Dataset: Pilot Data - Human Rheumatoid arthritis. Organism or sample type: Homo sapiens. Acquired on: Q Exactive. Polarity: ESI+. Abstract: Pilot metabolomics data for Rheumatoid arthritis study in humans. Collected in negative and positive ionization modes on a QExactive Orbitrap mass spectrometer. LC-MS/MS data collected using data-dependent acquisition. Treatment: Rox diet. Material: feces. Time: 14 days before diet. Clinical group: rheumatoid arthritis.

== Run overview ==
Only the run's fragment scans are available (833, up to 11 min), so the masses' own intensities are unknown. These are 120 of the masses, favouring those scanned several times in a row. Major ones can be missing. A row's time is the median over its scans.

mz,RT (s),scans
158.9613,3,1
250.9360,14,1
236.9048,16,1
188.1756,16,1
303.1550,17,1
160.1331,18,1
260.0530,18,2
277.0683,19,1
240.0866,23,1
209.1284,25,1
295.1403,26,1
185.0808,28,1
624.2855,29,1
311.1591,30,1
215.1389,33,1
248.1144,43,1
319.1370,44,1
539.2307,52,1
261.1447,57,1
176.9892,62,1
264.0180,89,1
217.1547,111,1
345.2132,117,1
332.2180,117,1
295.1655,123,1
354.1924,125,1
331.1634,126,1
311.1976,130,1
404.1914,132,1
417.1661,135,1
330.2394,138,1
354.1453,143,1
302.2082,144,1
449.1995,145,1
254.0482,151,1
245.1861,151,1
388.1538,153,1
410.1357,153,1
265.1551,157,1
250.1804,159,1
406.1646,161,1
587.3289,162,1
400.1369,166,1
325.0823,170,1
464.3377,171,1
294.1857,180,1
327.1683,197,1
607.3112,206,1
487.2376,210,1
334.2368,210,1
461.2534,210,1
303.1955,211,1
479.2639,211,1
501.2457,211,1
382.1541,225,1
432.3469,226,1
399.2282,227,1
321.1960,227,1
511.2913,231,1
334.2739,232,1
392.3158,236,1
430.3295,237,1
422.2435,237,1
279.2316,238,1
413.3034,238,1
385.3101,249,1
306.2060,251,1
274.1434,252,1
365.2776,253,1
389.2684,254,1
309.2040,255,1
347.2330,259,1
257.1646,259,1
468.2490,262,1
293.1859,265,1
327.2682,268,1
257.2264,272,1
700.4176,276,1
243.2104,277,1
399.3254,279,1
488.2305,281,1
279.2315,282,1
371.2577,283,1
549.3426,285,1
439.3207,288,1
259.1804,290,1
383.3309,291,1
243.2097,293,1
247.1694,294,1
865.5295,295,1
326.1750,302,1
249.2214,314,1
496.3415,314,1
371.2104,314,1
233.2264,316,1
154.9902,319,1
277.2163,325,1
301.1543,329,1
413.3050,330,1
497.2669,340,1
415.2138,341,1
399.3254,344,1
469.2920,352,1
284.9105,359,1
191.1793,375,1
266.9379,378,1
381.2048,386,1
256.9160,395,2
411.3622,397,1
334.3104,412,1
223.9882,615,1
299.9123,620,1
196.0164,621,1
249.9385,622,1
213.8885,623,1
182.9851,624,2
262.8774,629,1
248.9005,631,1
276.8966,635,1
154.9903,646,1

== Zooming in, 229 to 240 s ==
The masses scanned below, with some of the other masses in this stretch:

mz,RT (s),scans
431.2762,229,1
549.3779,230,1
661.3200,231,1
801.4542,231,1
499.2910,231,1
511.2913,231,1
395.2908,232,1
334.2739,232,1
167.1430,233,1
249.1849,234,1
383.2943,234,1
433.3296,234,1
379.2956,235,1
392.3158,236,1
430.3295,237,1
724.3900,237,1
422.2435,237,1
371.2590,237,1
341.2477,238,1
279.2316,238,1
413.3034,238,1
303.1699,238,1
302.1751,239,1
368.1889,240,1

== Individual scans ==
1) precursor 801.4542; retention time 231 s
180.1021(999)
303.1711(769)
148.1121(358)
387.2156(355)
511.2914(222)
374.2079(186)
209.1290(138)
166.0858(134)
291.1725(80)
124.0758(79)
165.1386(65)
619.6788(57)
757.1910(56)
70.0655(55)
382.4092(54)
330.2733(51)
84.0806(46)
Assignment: Fragments with one fitting formula: 165.1386 C10H17N2+, 148.1121 C10H14N+, 124.0758 C7H10NO+, 70.0655 C4H8N+.

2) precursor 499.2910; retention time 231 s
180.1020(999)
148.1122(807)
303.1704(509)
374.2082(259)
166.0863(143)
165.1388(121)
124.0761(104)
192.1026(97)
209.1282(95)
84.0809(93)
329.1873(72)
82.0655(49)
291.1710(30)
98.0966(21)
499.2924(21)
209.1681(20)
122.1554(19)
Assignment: Fragments with one fitting formula: 166.0863 C9H12NO2+, 165.1388 C10H17N2+, 148.1122 C10H14N+, 124.0761 C7H10NO+, 84.0809 C5H10N+. Ranked ion formulas (unconfirmed): C27H39N4O5+, score 0.22.

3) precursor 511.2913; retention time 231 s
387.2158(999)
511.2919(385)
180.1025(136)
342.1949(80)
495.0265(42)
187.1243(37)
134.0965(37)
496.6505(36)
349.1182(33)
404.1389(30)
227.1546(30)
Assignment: Tentative composition C28H39N4O5+. Another ion of the same compound would help confirm this. (p = 0.52).
Peak formulas, by exact mass:
- 180.1025 C10H14NO2+
- 511.2919 precursor

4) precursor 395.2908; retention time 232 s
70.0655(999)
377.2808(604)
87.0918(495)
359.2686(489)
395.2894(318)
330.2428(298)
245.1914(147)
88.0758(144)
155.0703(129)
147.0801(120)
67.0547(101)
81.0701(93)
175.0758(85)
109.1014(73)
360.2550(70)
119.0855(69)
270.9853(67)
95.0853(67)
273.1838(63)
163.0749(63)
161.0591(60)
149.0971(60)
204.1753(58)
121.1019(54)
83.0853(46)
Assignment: Ion formula C22H39N2O4+; adduct and structure open. (p = 0.99).
Peak formulas, by exact mass:
- 67.0547 C5H7+
- 70.0655 C4H8N+
- 81.0701 C6H9+
- 83.0853 C6H11+
- 87.0918 C4H11N2+
- 88.0758 C4H10NO+
- 95.0853 C7H11+
- 109.1014 C8H13+
- 119.0855 C9H11+
- 121.1019 C9H13+
- 147.0801 C10H11O+
- 149.0971 C10H13O+
- 155.0703 C8H11O3+
- 161.0591 C10H9O2+
- 163.0749 C10H11O2+
- 175.0758 C11H11O2+
- 204.1753 C14H22N+
- 330.2428 C21H32NO2+
- 359.2686 C22H35N2O2+ loss of 2 H2O
- 377.2808 C22H37N2O3+ loss of H2O
- 395.2894 precursor

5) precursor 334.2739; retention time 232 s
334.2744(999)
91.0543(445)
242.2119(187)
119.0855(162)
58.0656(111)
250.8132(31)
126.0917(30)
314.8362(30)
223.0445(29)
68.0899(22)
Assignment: C21H36NO2+; most likely C21H36NO2 as [M]+. No structure assigned. (p = 0.81).
Ranked candidates for C21H36NO2 [M]+:
- 0.12 C[N+](C)(CCCCCCCCCCCC(=O)O)Cc1ccccc1 (in silico)
- 0.04 CCc1ccc(C[N+](C)(C)CCCCCCCCCC(=O)O)cc1 (in silico)
- 0.84 none of these
Peak formulas, by exact mass:
- 58.0656 C3H8N+
- 91.0543 C7H7+
- 119.0855 C9H11+
- 126.0917 C7H12NO+
- 242.2119 C14H28NO2+ loss of C7H8
- 334.2744 precursor

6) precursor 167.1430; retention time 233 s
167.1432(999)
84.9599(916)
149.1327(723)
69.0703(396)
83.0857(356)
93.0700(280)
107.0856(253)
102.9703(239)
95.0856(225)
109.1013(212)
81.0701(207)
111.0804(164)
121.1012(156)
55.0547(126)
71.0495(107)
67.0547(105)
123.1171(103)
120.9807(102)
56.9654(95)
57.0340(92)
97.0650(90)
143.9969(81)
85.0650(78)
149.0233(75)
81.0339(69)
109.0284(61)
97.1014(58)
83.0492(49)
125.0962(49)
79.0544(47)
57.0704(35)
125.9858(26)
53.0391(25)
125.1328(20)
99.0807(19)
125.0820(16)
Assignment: Ion formula C11H19O+; adduct and structure open. (p = 1.00).
Peak formulas, by exact mass:
- 55.0547 C4H7+
- 57.0340 C3H5O+
- 67.0547 C5H7+
- 69.0703 C5H9+ loss of C6H10O
- 71.0495 C4H7O+ loss of C7H12
- 79.0544 C6H7+ loss of C5H12O
- 81.0339 C5H5O+ loss of C6H14
- 81.0701 C6H9+ loss of C5H10O
- 83.0492 C5H7O+ loss of C6H12
- 83.0857 C6H11+ loss of C5H8O
- 85.0650 C5H9O+ loss of C6H10
- 93.0700 C7H9+ loss of C4H10O
- 95.0856 C7H11+ loss of C4H8O
- 97.0650 C6H9O+ loss of C5H10
- 97.1014 C7H13+ loss of C4H6O
- 107.0856 C8H11+ loss of C3H8O
- 109.1013 C8H13+ loss of C3H6O
- 111.0804 C7H11O+ loss of C4H8
- 121.1012 C9H13+ loss of C2H6O
- 123.1171 C9H15+ loss of C2H4O
- 125.0962 C8H13O+ loss of C3H6
- 149.1327 C11H17+ loss of H2O
- 167.1432 precursor

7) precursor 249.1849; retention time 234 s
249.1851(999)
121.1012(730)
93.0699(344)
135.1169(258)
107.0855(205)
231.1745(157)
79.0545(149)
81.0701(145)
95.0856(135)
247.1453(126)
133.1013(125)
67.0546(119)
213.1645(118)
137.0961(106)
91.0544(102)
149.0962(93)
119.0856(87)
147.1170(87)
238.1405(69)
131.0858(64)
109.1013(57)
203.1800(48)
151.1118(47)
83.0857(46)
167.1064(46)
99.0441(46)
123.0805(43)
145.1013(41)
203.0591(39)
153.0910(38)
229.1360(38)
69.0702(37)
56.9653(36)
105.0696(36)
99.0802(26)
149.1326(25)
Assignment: Ion formula C16H25O2+; adduct and structure open. (p = 1.00).
Peak formulas, by exact mass:
- 67.0546 C5H7+
- 69.0702 C5H9+
- 79.0545 C6H7+
- 81.0701 C6H9+
- 83.0857 C6H11+
- 91.0544 C7H7+
- 93.0699 C7H9+
- 95.0856 C7H11+
- 99.0441 C5H7O2+
- 105.0696 C8H9+
- 107.0855 C8H11+
- 109.1013 C8H13+
- 119.0856 C9H11+
- 121.1012 C9H13+
- 123.0805 C8H11O+
- 131.0858 C10H11+
- 133.1013 C10H13+
- 135.1169 C10H15+
- 137.0961 C9H13O+
- 145.1013 C11H13+
- 147.1170 C11H15+
- 149.0962 C10H13O+
- 151.1118 C10H15O+ loss of C6H10O
- 153.0910 C9H13O2+ loss of C7H12
- 167.1064 C10H15O2+ loss of C6H10
- 203.1800 C15H23+ loss of CH2O2
- 213.1645 C16H21+ loss of 2 H2O
- 231.1745 C16H23O+ loss of H2O
- 249.1851 precursor

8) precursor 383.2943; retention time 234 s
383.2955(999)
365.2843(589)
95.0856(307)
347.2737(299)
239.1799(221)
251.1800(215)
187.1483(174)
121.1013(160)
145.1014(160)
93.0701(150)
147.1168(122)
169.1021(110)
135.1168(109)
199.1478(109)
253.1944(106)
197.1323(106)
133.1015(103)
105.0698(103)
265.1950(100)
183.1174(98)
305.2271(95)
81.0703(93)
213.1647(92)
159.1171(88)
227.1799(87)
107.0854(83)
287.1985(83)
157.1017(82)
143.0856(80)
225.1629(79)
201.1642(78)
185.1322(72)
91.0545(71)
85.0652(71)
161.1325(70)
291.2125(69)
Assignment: Ion formula C26H39O2+; adduct and structure open. (p = 0.99). Likely class: Steroids and steroid derivatives.
Ranked candidates:
- 0.11 CC(=O)CCCC(C)C1CCC2C3=CC=C4CC(O)CC(O)C4(C)C3CCC21C as [M+H-H2O]+
- 0.03 CC(C=CC(C)C1CC(O)C2=C3CC(O)C4CC(O)CCC4(C)C3CCC21C)CO as [M+H-2H2O]+
- 0.86 none of these
Peak formulas, by exact mass:
- 81.0703 C6H9+
- 85.0652 C5H9O+
- 91.0545 C7H7+
- 93.0701 C7H9+
- 95.0856 C7H11+
- 105.0698 C8H9+
- 107.0854 C8H11+
- 121.1013 C9H13+
- 133.1015 C10H13+
- 135.1168 C10H15+
- 143.0856 C11H11+
- 145.1014 C11H13+
- 147.1168 C11H15+
- 157.1017 C12H13+
- 159.1171 C12H15+
- 161.1325 C12H17+
- 169.1021 C13H13+
- 183.1174 C14H15+
- 185.1322 C14H17+
- 187.1483 C14H19+
- 197.1323 C15H17+
- 199.1478 C15H19+
- 201.1642 C15H21+
- 213.1647 C16H21+
- 225.1629 C17H21+
- 227.1799 C17H23+
- 239.1799 C18H23+
- 251.1800 C19H23+
- 253.1944 C19H25+
- 265.1950 C20H25+
- 305.2271 C23H29+
- 347.2737 C26H35+ loss of 2 H2O
- 365.2843 C26H37O+ loss of H2O
- 383.2955 precursor

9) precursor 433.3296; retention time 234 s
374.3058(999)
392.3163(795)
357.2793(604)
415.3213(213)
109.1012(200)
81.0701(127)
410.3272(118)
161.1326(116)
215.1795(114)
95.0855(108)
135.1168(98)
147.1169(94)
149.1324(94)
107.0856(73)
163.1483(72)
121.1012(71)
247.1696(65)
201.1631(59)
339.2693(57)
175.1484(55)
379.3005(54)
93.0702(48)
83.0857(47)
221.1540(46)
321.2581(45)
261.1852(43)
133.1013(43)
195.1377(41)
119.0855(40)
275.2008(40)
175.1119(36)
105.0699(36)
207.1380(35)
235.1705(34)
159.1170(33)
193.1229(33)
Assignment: Fragments with one fitting formula: 163.1483 C12H19+, 161.1326 C12H17+, 149.1324 C11H17+, 147.1169 C11H15+, 135.1168 C10H15+, 121.1012 C9H13+, 109.1012 C8H13+, 107.0856 C8H11+, 95.0855 C7H11+, 81.0701 C6H9+.

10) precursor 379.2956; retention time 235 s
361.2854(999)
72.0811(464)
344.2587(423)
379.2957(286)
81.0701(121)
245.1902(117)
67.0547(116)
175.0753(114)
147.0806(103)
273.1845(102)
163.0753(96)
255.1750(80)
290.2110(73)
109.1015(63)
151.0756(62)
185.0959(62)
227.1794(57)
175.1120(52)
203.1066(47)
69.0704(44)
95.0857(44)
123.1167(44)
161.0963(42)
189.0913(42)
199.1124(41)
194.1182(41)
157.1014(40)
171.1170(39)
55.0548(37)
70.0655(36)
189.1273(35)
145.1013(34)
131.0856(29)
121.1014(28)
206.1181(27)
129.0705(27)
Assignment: C22H39N2O3+; most likely C22H38N2O3 as [M+H]+. No structure assigned. (p = 0.88).
Peak formulas, by exact mass:
- 67.0547 C5H7+
- 69.0704 C5H9+
- 72.0811 C4H10N+
- 81.0701 C6H9+
- 95.0857 C7H11+
- 109.1015 C8H13+
- 123.1167 C9H15+
- 147.0806 C10H11O+
- 151.0756 C9H11O2+
- 161.0963 C11H13O+
- 163.0753 C10H11O2+
- 175.0753 C11H11O2+
- 175.1120 C12H15O+
- 185.0959 C13H13O+
- 189.0913 C12H13O2+
- 194.1182 C11H16NO2+
- 199.1124 C14H15O+
- 203.1066 C13H15O2+
- 245.1902 C17H25O+
- 290.2110 C18H28NO2+ loss of C4H11NO
- 344.2587 C22H34NO2+ loss of H2O + NH3
- 361.2854 C22H37N2O2+ loss of H2O
- 379.2957 precursor

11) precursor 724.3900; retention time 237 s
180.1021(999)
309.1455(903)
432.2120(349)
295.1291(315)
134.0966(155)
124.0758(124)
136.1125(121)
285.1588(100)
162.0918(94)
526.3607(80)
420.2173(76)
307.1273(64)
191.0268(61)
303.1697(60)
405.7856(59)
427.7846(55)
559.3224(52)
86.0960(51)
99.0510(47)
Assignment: Fragments with one fitting formula: 136.1125 C9H14N+, 134.0966 C9H12N+, 124.0758 C7H10NO+, 86.0960 C5H12N+.

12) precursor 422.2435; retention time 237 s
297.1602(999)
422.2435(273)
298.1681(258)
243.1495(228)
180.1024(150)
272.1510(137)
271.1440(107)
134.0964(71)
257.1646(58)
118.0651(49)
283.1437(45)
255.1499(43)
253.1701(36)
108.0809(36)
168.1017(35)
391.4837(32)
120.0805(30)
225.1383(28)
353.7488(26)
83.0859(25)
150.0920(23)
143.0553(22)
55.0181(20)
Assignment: Tentative composition C25H32N3O3+. (p = 0.66).
Ranked candidates for C25H31N3O3 [M+H]+:
- 0.13 COc1ccc(-c2ccc(=O)n3c2C2CC(CN(C(=O)NC4CCCCC4)C2)C3)cc1
- 0.04 COc1ccc(-c2ccc3n(c2=O)CC2CC3CN(C(=O)NC3CCCCC3)C2)cc1
- 0.83 none of these
Peak formulas, by exact mass:
- 118.0651 C8H8N+
- 134.0964 C9H12N+
- 180.1024 C10H14NO2+
- 243.1495 C15H19N2O+
- 255.1499 C16H19N2O+
- 257.1646 C16H21N2O+
- 271.1440 C16H19N2O2+
- 283.1437 C17H19N2O2+
- 297.1602 C18H21N2O2+
- 298.1681 C18H22N2O2+•
- 422.2435 precursor

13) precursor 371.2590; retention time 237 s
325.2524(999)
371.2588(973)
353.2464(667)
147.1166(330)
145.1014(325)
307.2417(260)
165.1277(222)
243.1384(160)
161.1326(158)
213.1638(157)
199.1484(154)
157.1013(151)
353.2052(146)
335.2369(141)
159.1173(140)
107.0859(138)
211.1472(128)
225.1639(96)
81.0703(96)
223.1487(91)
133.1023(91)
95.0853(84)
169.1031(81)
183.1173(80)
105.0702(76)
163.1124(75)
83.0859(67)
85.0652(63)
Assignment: Ion formula C24H35O3+; adduct and structure open. (p = 1.00).
Ranked candidates:
- 0.21 3,12-Diketocholanic acid, CC(CCC(=O)O)C1CCC2C3CCC4CC(=O)CCC4(C)C3CC(=O)C12C as [M+H-H2O]+
- 0.03 3-alpha-7-beta-12-keto, CC(CCC(=O)O)C1CCC2C3C(O)CC4CC(O)CCC4(C)C3CC(=O)C12C as [M+H-2H2O]+
- 0.76 none of these
Peak formulas, by exact mass:
- 81.0703 C6H9+
- 83.0859 C6H11+
- 85.0652 C5H9O+
- 95.0853 C7H11+
- 105.0702 C8H9+
- 107.0859 C8H11+
- 145.1014 C11H13+
- 147.1166 C11H15+
- 157.1013 C12H13+
- 159.1173 C12H15+
- 161.1326 C12H17+
- 163.1124 C11H15O+
- 165.1277 C11H17O+
- 183.1173 C14H15+
- 199.1484 C15H19+
- 211.1472 C16H19+
- 213.1638 C16H21+
- 223.1487 C17H19+
- 225.1639 C17H21+
- 243.1384 C16H19O2+
- 307.2417 C23H31+ loss of CH2O2 + H2O
- 325.2524 C23H33O+ loss of CH2O2
- 335.2369 C24H31O+ loss of 2 H2O
- 371.2588 precursor

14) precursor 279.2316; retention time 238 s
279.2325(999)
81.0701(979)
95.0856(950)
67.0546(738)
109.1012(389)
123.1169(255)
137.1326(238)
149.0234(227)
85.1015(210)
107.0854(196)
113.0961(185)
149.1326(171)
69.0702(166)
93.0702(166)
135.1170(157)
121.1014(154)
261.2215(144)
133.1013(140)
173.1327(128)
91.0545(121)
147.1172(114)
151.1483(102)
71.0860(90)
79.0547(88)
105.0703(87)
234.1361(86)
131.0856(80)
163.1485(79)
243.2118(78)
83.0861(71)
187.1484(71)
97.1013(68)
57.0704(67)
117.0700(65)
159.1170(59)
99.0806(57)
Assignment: Ion formula C18H31O2+; adduct and structure open. (p = 1.00). Likely class: Fatty Acyls.
Peak formulas, by exact mass:
- 57.0704 C4H9+
- 67.0546 C5H7+
- 69.0702 C5H9+
- 71.0860 C5H11+
- 79.0547 C6H7+
- 81.0701 C6H9+
- 83.0861 C6H11+
- 85.1015 C6H13+
- 91.0545 C7H7+
- 93.0702 C7H9+
- 95.0856 C7H11+
- 97.1013 C7H13+
- 99.0806 C6H11O+
- 105.0703 C8H9+
- 107.0854 C8H11+
- 109.1012 C8H13+
- 113.0961 C7H13O+
- 117.0700 C9H9+
- 121.1014 C9H13+
- 123.1169 C9H15+
- 131.0856 C10H11+
- 133.1013 C10H13+
- 135.1170 C10H15+
- 137.1326 C10H17+
- 147.1172 C11H15+
- 149.1326 C11H17+
- 151.1483 C11H19+
- 163.1485 C12H19+
- 243.2118 C18H27+ loss of 2 H2O
- 261.2215 C18H29O+ loss of H2O
- 279.2325 precursor

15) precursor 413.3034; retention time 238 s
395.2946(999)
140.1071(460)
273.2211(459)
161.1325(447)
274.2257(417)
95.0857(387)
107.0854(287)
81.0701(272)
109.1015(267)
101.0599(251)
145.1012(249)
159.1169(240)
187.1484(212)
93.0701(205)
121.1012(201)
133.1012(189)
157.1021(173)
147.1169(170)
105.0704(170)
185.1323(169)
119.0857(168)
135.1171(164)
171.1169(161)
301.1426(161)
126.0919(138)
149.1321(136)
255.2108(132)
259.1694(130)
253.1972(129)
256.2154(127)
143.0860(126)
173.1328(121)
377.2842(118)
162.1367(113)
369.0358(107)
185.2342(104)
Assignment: Fragments with one fitting formula: 173.1328 C13H17+, 171.1169 C13H15+, 161.1325 C12H17+, 159.1169 C12H15+, 149.1321 C11H17+, 147.1169 C11H15+, 145.1012 C11H13+, 143.0860 C11H11+, 140.1071 C8H14NO+, 135.1171 C10H15+, 133.1012 C10H13+, 121.1012 C9H13+, 119.0857 C9H11+, 109.1015 C8H13+, 107.0854 C8H11+, 105.0704 C8H9+, 101.0599 C5H9O2+, 95.0857 C7H11+, 93.0701 C7H9+, 81.0701 C6H9+.

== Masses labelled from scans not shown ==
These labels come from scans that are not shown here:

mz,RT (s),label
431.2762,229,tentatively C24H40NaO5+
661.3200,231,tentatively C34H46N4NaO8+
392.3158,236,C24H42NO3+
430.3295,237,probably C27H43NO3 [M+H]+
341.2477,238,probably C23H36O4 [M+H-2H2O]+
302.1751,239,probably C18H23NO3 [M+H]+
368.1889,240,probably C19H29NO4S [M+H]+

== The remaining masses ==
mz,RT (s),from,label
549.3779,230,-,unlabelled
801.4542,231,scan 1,unlabelled
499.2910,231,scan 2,unlabelled
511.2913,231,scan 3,tentatively C28H39N4O5+
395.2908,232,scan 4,C22H39N2O4+
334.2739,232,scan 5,probably C21H36NO2 [M]+
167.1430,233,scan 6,C11H19O+
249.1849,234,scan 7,C16H25O2+
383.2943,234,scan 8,C26H39O2+
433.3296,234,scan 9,unlabelled
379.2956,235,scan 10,probably C22H38N2O3 [M+H]+
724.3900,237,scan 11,unlabelled
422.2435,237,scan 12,tentatively C25H32N3O3+
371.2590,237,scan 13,C24H35O3+
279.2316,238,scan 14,C18H31O2+
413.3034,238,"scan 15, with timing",probably [M+H-NH3]+ of the molecule that gives 430.3295 (C27H43NO3)
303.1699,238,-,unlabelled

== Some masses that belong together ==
- At 237 s, 2 masses probably come from one molecule, C27H43NO3: 430.3295 [M+H]+ and 413.3034 [M+H-NH3]+.